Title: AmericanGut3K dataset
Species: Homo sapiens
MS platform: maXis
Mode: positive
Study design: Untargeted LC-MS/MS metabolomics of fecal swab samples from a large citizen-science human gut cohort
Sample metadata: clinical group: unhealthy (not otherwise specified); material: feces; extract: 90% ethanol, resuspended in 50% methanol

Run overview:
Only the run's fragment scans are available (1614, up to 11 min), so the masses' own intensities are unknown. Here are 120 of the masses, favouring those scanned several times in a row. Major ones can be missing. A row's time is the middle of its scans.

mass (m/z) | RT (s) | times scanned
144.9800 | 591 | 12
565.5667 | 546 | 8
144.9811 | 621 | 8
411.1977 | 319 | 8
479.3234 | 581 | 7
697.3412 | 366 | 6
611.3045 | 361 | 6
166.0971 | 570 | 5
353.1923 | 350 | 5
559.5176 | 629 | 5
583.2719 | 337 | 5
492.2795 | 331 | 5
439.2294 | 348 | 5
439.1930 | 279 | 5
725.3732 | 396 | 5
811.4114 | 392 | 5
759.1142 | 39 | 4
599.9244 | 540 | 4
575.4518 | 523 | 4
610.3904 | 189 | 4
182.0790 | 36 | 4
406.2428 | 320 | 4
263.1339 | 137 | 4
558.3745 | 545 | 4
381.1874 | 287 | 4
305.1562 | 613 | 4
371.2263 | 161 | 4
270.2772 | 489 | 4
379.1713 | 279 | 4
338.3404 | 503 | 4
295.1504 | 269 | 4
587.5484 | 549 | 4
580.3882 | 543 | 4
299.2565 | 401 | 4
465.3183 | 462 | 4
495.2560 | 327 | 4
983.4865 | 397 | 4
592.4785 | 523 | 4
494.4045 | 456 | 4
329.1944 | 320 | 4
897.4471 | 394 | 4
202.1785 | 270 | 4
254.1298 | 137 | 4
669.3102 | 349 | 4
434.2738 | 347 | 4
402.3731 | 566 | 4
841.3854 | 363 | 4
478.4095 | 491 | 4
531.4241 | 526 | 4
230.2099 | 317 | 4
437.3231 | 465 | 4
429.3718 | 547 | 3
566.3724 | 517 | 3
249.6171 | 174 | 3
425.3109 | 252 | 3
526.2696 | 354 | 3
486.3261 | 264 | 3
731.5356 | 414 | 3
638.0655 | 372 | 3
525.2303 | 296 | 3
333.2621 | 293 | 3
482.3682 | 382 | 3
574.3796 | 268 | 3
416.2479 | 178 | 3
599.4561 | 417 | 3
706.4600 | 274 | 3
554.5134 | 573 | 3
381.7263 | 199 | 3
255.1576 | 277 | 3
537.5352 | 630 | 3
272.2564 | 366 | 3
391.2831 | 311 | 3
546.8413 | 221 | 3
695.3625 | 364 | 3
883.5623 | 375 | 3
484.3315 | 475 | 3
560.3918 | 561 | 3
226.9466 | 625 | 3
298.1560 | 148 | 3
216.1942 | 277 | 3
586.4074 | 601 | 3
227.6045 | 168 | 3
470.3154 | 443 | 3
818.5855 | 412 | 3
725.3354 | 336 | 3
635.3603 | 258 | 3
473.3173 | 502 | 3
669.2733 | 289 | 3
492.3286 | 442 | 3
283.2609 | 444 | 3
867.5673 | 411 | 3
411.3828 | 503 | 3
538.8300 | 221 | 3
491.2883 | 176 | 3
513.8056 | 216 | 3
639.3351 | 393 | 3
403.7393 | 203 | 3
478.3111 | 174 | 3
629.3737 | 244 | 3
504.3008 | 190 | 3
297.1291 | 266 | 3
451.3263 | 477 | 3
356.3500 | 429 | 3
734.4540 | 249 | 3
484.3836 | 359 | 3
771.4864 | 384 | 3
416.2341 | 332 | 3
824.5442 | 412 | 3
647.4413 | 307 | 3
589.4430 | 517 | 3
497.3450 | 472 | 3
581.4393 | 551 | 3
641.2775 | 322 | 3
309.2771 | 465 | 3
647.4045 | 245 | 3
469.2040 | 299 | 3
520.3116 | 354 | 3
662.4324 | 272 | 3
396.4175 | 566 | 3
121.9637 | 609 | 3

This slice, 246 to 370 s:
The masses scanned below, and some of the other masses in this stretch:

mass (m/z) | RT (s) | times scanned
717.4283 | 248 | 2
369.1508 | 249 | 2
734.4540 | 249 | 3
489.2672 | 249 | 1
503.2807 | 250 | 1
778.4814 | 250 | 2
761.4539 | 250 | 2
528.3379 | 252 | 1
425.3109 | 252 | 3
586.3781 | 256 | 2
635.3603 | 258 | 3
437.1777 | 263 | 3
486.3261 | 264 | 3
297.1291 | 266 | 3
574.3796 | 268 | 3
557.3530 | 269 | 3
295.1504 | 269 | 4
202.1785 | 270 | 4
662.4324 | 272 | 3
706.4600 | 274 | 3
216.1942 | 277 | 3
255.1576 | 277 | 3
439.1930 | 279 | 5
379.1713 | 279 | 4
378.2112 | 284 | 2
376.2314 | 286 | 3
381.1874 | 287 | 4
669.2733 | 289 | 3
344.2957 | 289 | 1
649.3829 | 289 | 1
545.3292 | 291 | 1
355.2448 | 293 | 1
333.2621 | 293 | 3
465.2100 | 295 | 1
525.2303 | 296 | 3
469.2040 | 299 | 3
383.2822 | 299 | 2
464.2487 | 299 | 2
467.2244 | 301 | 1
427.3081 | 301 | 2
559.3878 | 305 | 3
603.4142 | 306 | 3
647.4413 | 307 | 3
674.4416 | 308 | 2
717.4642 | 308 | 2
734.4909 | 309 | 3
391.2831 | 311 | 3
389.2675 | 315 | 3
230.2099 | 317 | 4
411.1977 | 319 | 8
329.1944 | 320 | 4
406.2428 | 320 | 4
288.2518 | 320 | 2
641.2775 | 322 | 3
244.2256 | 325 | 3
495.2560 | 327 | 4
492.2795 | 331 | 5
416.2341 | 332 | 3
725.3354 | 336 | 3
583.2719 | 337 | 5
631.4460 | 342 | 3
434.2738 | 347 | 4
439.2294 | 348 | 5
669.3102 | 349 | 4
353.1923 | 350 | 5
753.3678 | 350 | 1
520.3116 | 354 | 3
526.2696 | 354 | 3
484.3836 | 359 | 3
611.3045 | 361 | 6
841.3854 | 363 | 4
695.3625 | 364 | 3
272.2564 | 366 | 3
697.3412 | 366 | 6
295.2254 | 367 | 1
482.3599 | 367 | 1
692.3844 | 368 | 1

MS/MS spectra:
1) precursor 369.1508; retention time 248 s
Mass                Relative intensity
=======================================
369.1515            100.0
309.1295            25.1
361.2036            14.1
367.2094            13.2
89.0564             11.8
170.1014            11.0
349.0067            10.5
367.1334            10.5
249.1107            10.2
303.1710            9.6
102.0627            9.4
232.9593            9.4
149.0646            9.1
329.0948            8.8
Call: Ion formula probably C16H26NaO8+. A better scan would help confirm this.

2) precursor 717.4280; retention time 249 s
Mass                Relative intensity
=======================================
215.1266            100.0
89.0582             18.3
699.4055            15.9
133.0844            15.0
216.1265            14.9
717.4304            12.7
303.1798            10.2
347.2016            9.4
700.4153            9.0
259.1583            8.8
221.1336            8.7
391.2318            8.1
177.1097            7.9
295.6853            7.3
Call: Ion formula probably C33H65O16+. A better scan would help confirm this. Confidence 0.71.
Annotated peaks: 215.1266 = C11H19O4+; 303.1798 = C15H27O6+; 347.2016 = C24H27O2+; 391.2318 = C19H35O8+; 717.4304 = precursor

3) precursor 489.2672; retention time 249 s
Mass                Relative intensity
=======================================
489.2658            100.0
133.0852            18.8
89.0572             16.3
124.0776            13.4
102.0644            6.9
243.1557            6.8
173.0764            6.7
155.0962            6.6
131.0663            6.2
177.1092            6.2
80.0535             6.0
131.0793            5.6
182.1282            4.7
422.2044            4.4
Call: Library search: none. No formula scored well.

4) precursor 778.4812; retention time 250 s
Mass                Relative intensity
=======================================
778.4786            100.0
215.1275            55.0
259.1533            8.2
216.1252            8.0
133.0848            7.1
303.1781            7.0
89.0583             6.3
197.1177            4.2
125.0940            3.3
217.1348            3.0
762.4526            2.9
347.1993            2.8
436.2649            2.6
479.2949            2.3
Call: Ion C35H72NO17+, likely [M+NH4]+ of C35H68O17; structure open. Confidence 0.93.
Annotated peaks: 197.1177 = C11H17O3+; 215.1275 = C11H19O4+; 259.1533 = C13H23O5+; 303.1781 = C15H27O6+; 347.1993 = C24H27O2+; 778.4786 = precursor
Structure candidates for C35H68O17 [M+NH4]+, most likely first: O=C(O)CCCCCCCC(=O)OCCOCCOCCOCCOCCOCCOCCOCCOCCOCCOCCOCCOCCO (in silico), p=0.20; not listed, p=0.80

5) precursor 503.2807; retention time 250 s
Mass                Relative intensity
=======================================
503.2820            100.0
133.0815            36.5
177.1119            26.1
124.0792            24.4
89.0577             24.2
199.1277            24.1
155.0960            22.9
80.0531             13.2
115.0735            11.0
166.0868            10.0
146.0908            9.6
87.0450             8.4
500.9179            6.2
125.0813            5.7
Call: Ion formula probably C23H44NaO10+. Another ion of the same compound would help confirm this.

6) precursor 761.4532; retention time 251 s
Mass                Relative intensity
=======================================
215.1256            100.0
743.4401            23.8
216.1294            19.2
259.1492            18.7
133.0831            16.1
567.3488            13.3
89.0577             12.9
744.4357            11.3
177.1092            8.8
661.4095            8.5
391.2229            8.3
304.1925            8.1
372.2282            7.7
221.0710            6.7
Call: Appears at about the same time as scan 4, and the two masses fit one molecule, C35H68O17, as [M+NH4]+ there and [M+H]+ here. That would make the ion C35H69O17+.

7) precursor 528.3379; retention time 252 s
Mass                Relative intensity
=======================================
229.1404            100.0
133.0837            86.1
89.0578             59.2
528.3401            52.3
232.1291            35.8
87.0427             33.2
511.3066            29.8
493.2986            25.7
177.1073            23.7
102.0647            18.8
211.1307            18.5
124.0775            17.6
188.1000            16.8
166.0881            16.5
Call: Ion formula probably C24H50NO11+. A better scan would help confirm this. Much of the strong signal is not assigned to this ion.

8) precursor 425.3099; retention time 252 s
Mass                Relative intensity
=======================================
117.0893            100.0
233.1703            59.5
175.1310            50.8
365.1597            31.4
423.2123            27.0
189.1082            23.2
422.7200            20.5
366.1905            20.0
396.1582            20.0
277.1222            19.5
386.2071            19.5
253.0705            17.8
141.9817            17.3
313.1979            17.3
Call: Ion formula probably C21H45O8+.

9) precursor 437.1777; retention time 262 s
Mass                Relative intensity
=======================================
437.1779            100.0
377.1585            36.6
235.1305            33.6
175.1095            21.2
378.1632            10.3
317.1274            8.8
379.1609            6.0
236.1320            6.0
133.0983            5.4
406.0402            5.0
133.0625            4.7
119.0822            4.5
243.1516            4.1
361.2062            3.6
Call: Ion formula C20H30NaO9+; adduct and structure open. Confidence 0.91.
Annotated peaks: 133.0625 = C7H10NaO+; 175.1095 = C10H16NaO+; 235.1305 = C12H20NaO3+; 437.1779 = precursor

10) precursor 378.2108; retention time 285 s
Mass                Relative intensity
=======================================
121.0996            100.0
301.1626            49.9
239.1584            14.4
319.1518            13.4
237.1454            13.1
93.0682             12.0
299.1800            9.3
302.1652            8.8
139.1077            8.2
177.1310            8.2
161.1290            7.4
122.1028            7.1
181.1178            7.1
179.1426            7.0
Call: Ion formula probably C17H32NO8+. A better scan would help confirm this. Much of the strong signal is not assigned to this ion.

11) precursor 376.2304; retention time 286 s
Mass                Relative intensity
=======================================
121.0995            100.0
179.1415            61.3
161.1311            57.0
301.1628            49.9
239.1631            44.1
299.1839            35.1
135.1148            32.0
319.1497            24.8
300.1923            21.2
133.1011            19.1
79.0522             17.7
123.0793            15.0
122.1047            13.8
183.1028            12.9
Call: Ion formula probably C18H34NO7+. A better scan would help confirm this.

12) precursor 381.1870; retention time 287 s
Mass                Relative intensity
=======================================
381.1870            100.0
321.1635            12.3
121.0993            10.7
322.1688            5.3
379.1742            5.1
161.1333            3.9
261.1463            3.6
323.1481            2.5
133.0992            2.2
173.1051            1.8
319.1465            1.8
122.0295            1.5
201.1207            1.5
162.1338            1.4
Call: Ion formula probably C18H30NaO7+. A better scan would help confirm this.

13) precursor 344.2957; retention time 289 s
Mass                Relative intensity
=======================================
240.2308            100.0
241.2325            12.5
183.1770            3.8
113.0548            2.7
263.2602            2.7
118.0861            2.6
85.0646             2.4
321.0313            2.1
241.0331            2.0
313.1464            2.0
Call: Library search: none. Ranked ion formulas (unconfirmed): C23H38NO+ 0.27.

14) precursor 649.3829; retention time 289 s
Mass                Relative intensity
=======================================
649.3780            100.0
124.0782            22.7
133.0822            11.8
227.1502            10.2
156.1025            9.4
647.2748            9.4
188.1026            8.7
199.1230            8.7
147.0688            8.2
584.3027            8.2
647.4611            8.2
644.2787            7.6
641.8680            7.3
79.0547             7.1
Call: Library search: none. No formula scored well. By mass alone: 156.1025 C8H14NO2+, 79.0547 C6H7+.

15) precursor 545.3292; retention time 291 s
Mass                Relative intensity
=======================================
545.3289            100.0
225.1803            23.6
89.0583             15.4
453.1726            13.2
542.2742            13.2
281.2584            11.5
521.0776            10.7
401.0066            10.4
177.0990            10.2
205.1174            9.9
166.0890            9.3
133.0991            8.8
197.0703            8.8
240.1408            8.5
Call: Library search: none. No formula scored well.

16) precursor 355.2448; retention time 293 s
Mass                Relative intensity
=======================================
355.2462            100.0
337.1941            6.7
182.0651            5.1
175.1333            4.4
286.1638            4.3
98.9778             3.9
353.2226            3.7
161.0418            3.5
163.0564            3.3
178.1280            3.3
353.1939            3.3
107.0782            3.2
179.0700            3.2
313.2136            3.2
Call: Ion formula C18H36NaO5+; adduct and structure open. Another ion of the same compound would help confirm this.

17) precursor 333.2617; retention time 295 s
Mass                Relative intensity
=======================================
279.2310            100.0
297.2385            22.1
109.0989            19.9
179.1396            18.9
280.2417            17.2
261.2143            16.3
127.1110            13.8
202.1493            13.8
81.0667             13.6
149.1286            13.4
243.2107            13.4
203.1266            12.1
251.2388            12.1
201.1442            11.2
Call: Ion formula C18H37O5+; adduct and structure open. A better scan would help confirm this.

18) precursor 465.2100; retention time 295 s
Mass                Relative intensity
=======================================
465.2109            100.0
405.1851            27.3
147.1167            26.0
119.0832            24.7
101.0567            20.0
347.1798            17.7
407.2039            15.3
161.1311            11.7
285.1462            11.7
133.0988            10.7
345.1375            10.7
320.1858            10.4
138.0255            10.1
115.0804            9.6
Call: Ion formula probably C22H34NaO9+. A better scan would help confirm this.

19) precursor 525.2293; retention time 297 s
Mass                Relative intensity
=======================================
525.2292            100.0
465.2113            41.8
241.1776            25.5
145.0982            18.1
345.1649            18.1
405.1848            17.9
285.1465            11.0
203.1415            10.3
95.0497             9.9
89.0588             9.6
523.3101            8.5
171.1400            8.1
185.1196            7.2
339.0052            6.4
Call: Ion formula probably C24H38NaO11+. Confidence 0.56.
Annotated peaks: 89.0588 = C4H9O2+; 95.0497 = C6H7O+; 241.1776 = C12H26NaO3+; 345.1649 = C18H26NaO5+; 525.2292 = precursor

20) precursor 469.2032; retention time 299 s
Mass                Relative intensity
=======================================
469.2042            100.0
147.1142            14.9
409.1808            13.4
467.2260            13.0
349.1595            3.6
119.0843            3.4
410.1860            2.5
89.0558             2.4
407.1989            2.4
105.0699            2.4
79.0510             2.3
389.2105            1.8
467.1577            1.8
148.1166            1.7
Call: Ion formula probably C21H34NaO10+. A better scan would help confirm this. Confidence 0.80.
Annotated peaks: 105.0699 = C8H9+; 119.0843 = C9H11+; 349.1595 = C17H26NaO6+; 409.1808 = C19H30NaO8+; 469.2042 = precursor

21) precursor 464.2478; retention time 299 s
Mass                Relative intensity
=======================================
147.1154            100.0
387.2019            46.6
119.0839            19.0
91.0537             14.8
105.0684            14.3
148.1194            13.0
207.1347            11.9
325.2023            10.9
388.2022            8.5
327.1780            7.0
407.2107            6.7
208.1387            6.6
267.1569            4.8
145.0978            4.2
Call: Ion formula probably C21H38NO10+. A better scan would help confirm this.

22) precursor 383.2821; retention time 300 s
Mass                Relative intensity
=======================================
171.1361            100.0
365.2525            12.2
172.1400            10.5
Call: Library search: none. Ranked ion formulas (unconfirmed): C23H35N4O+ 0.10.

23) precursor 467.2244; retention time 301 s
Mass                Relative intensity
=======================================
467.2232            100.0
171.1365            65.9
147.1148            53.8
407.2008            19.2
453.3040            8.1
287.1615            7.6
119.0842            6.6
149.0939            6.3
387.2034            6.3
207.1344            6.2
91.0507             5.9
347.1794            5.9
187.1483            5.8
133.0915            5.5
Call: Ion formula probably C22H36NaO9+. A better scan would help confirm this. Confidence 0.68.
Annotated peaks: 149.0939 = C8H14NaO+; 171.1365 = C10H19O2+; 187.1483 = C14H19+; 207.1344 = C11H20NaO2+; 287.1615 = C16H24NaO3+; 407.2008 = C20H32NaO7+; 467.2232 = precursor

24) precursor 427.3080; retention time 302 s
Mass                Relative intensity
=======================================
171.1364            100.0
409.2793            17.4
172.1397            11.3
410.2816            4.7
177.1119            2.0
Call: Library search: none. Ranked ion formulas (unconfirmed): C25H39N4O2+ 0.19.

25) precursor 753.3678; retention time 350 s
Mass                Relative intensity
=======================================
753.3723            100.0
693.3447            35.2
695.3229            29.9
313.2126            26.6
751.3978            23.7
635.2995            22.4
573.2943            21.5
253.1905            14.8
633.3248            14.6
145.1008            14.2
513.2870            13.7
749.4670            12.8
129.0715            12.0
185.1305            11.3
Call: C41H47F2N8O4+ fits the precursor's mass; [M+H]+ of C41H46F2N8O4. Structure not assigned.
Annotated peaks: 129.0715 = C7H10FO+; 145.1008 = C11H13+; 693.3447 = C39H43F2N8O2+; 695.3229 = C38H41F2N8O3+; 753.3723 = precursor

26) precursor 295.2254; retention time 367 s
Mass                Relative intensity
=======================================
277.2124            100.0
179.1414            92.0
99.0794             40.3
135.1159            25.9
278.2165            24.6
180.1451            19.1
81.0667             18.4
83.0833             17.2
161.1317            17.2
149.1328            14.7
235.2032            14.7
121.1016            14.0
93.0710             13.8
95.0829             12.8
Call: Ion formula C18H31O3+; adduct and structure open. A better scan would help confirm this.

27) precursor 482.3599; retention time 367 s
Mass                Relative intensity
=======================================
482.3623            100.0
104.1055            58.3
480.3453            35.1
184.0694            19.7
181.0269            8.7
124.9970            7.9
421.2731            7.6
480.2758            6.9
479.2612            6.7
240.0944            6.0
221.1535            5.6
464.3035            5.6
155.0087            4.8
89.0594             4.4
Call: Ion formula C24H53NO6P+; adduct and structure open. A better scan would help confirm this.

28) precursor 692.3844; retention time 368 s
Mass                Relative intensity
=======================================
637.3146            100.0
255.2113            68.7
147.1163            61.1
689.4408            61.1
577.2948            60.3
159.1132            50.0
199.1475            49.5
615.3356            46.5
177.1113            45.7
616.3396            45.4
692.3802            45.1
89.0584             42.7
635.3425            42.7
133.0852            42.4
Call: Ion formula probably C33H58NO14+. A better scan would help confirm this.

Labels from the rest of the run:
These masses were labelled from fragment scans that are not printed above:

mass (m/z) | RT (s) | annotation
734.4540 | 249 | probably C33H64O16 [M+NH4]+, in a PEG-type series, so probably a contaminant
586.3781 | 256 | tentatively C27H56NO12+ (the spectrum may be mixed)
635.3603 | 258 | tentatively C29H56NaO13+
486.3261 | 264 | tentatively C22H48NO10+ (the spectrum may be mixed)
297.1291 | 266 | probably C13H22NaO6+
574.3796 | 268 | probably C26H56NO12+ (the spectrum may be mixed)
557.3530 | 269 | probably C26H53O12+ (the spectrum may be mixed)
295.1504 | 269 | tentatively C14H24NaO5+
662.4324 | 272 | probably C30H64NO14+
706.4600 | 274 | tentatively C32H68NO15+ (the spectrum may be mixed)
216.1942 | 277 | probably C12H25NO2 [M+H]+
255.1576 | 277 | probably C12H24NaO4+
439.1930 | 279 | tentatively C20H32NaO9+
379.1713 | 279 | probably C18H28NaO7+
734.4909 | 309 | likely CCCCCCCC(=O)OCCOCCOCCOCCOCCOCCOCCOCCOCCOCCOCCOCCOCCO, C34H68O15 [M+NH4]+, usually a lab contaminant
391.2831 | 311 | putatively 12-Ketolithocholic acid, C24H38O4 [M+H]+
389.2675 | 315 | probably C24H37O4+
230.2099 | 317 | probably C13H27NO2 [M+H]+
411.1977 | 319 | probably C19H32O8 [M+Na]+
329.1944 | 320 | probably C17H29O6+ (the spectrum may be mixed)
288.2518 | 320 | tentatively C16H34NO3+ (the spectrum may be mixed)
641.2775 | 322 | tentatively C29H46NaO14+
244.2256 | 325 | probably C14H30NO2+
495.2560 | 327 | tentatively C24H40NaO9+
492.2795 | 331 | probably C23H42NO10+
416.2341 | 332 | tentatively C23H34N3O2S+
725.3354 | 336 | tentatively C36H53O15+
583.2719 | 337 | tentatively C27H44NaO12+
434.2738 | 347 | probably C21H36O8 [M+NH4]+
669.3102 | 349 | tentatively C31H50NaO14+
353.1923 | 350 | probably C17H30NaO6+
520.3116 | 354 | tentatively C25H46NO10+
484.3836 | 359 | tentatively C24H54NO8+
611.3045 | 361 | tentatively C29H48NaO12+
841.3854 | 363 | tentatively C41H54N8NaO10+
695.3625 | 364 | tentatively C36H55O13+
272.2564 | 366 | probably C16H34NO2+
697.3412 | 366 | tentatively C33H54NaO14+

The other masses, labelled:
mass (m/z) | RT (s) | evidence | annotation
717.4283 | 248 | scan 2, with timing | probably [M+H]+ of the molecule that gives 734.4540 (C33H64O16), in a PEG-type series, so probably a contaminant
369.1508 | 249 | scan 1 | tentatively C16H26NaO8+
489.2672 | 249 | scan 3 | unknown
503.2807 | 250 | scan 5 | tentatively C23H44NaO10+
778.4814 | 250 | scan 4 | probably C35H68O17 [M+NH4]+, in a PEG-type series, so probably a contaminant
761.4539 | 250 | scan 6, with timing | probably [M+H]+ of the molecule that gives 778.4814 (C35H68O17), in a PEG-type series, so probably a contaminant
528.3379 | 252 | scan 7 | tentatively C24H50NO11+ (the spectrum may be mixed), in a PEG-type series, so probably a contaminant
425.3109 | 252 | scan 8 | tentatively C21H45O8+
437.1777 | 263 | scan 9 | C20H30NaO9+
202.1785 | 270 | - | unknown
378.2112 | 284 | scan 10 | tentatively C17H32NO8+ (the spectrum may be mixed)
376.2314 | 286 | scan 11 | tentatively C18H34NO7+
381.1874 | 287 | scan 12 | tentatively C18H30NaO7+
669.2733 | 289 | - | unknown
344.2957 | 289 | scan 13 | unknown
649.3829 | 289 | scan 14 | unknown
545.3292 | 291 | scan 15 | unknown
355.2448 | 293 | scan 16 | probably C18H36NaO5+
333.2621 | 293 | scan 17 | probably C18H37O5+
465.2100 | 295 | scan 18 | tentatively C22H34NaO9+
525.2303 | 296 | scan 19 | tentatively C24H38NaO11+
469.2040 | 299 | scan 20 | tentatively C21H34NaO10+
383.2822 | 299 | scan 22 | unknown
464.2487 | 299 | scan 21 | tentatively C21H38NO10+
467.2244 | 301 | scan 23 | tentatively C22H36NaO9+
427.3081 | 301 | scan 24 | unknown
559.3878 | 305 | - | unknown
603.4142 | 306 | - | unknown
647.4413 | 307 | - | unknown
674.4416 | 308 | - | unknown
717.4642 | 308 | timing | probably [M+H]+ of the molecule that gives 734.4909 (C34H68O15), usually a lab contaminant
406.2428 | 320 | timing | probably [M+NH4]+ of the molecule that gives 411.1977 (C19H32O8)
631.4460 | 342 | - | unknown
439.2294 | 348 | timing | probably [M+Na]+ of the molecule that gives 434.2738 (C21H36O8)
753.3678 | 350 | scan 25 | probably C41H46F2N8O4 [M+H]+
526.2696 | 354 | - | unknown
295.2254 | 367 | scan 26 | probably C18H31O3+
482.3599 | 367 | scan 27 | probably C24H53NO6P+
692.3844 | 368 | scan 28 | tentatively C33H58NO14+

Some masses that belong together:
- At 249 s, 2 masses probably come from one molecule, C33H64O16, in a PEG-type series, so probably a contaminant: 734.4540 [M+NH4]+ and 717.4283 [M+H]+.
- At 250 s, 2 masses probably come from one molecule, C35H68O17, in a PEG-type series, so probably a contaminant: 778.4814 [M+NH4]+ and 761.4539 [M+H]+.
- At 309 s, 2 masses probably come from one molecule, likely CCCCCCCC(=O)OCCOCCOCCOCCOCCOCCOCCOCCOCCOCCOCCOCCOCCO (C34H68O15), usually a lab contaminant: 734.4909 [M+NH4]+ and 717.4642 [M+H]+.
- At 319 s, 2 masses probably come from one molecule, C19H32O8: 411.1977 [M+Na]+ and 406.2428 [M+NH4]+.
- At 347 s, 2 masses probably come from one molecule, C21H36O8: 434.2738 [M+NH4]+ and 439.2294 [M+Na]+.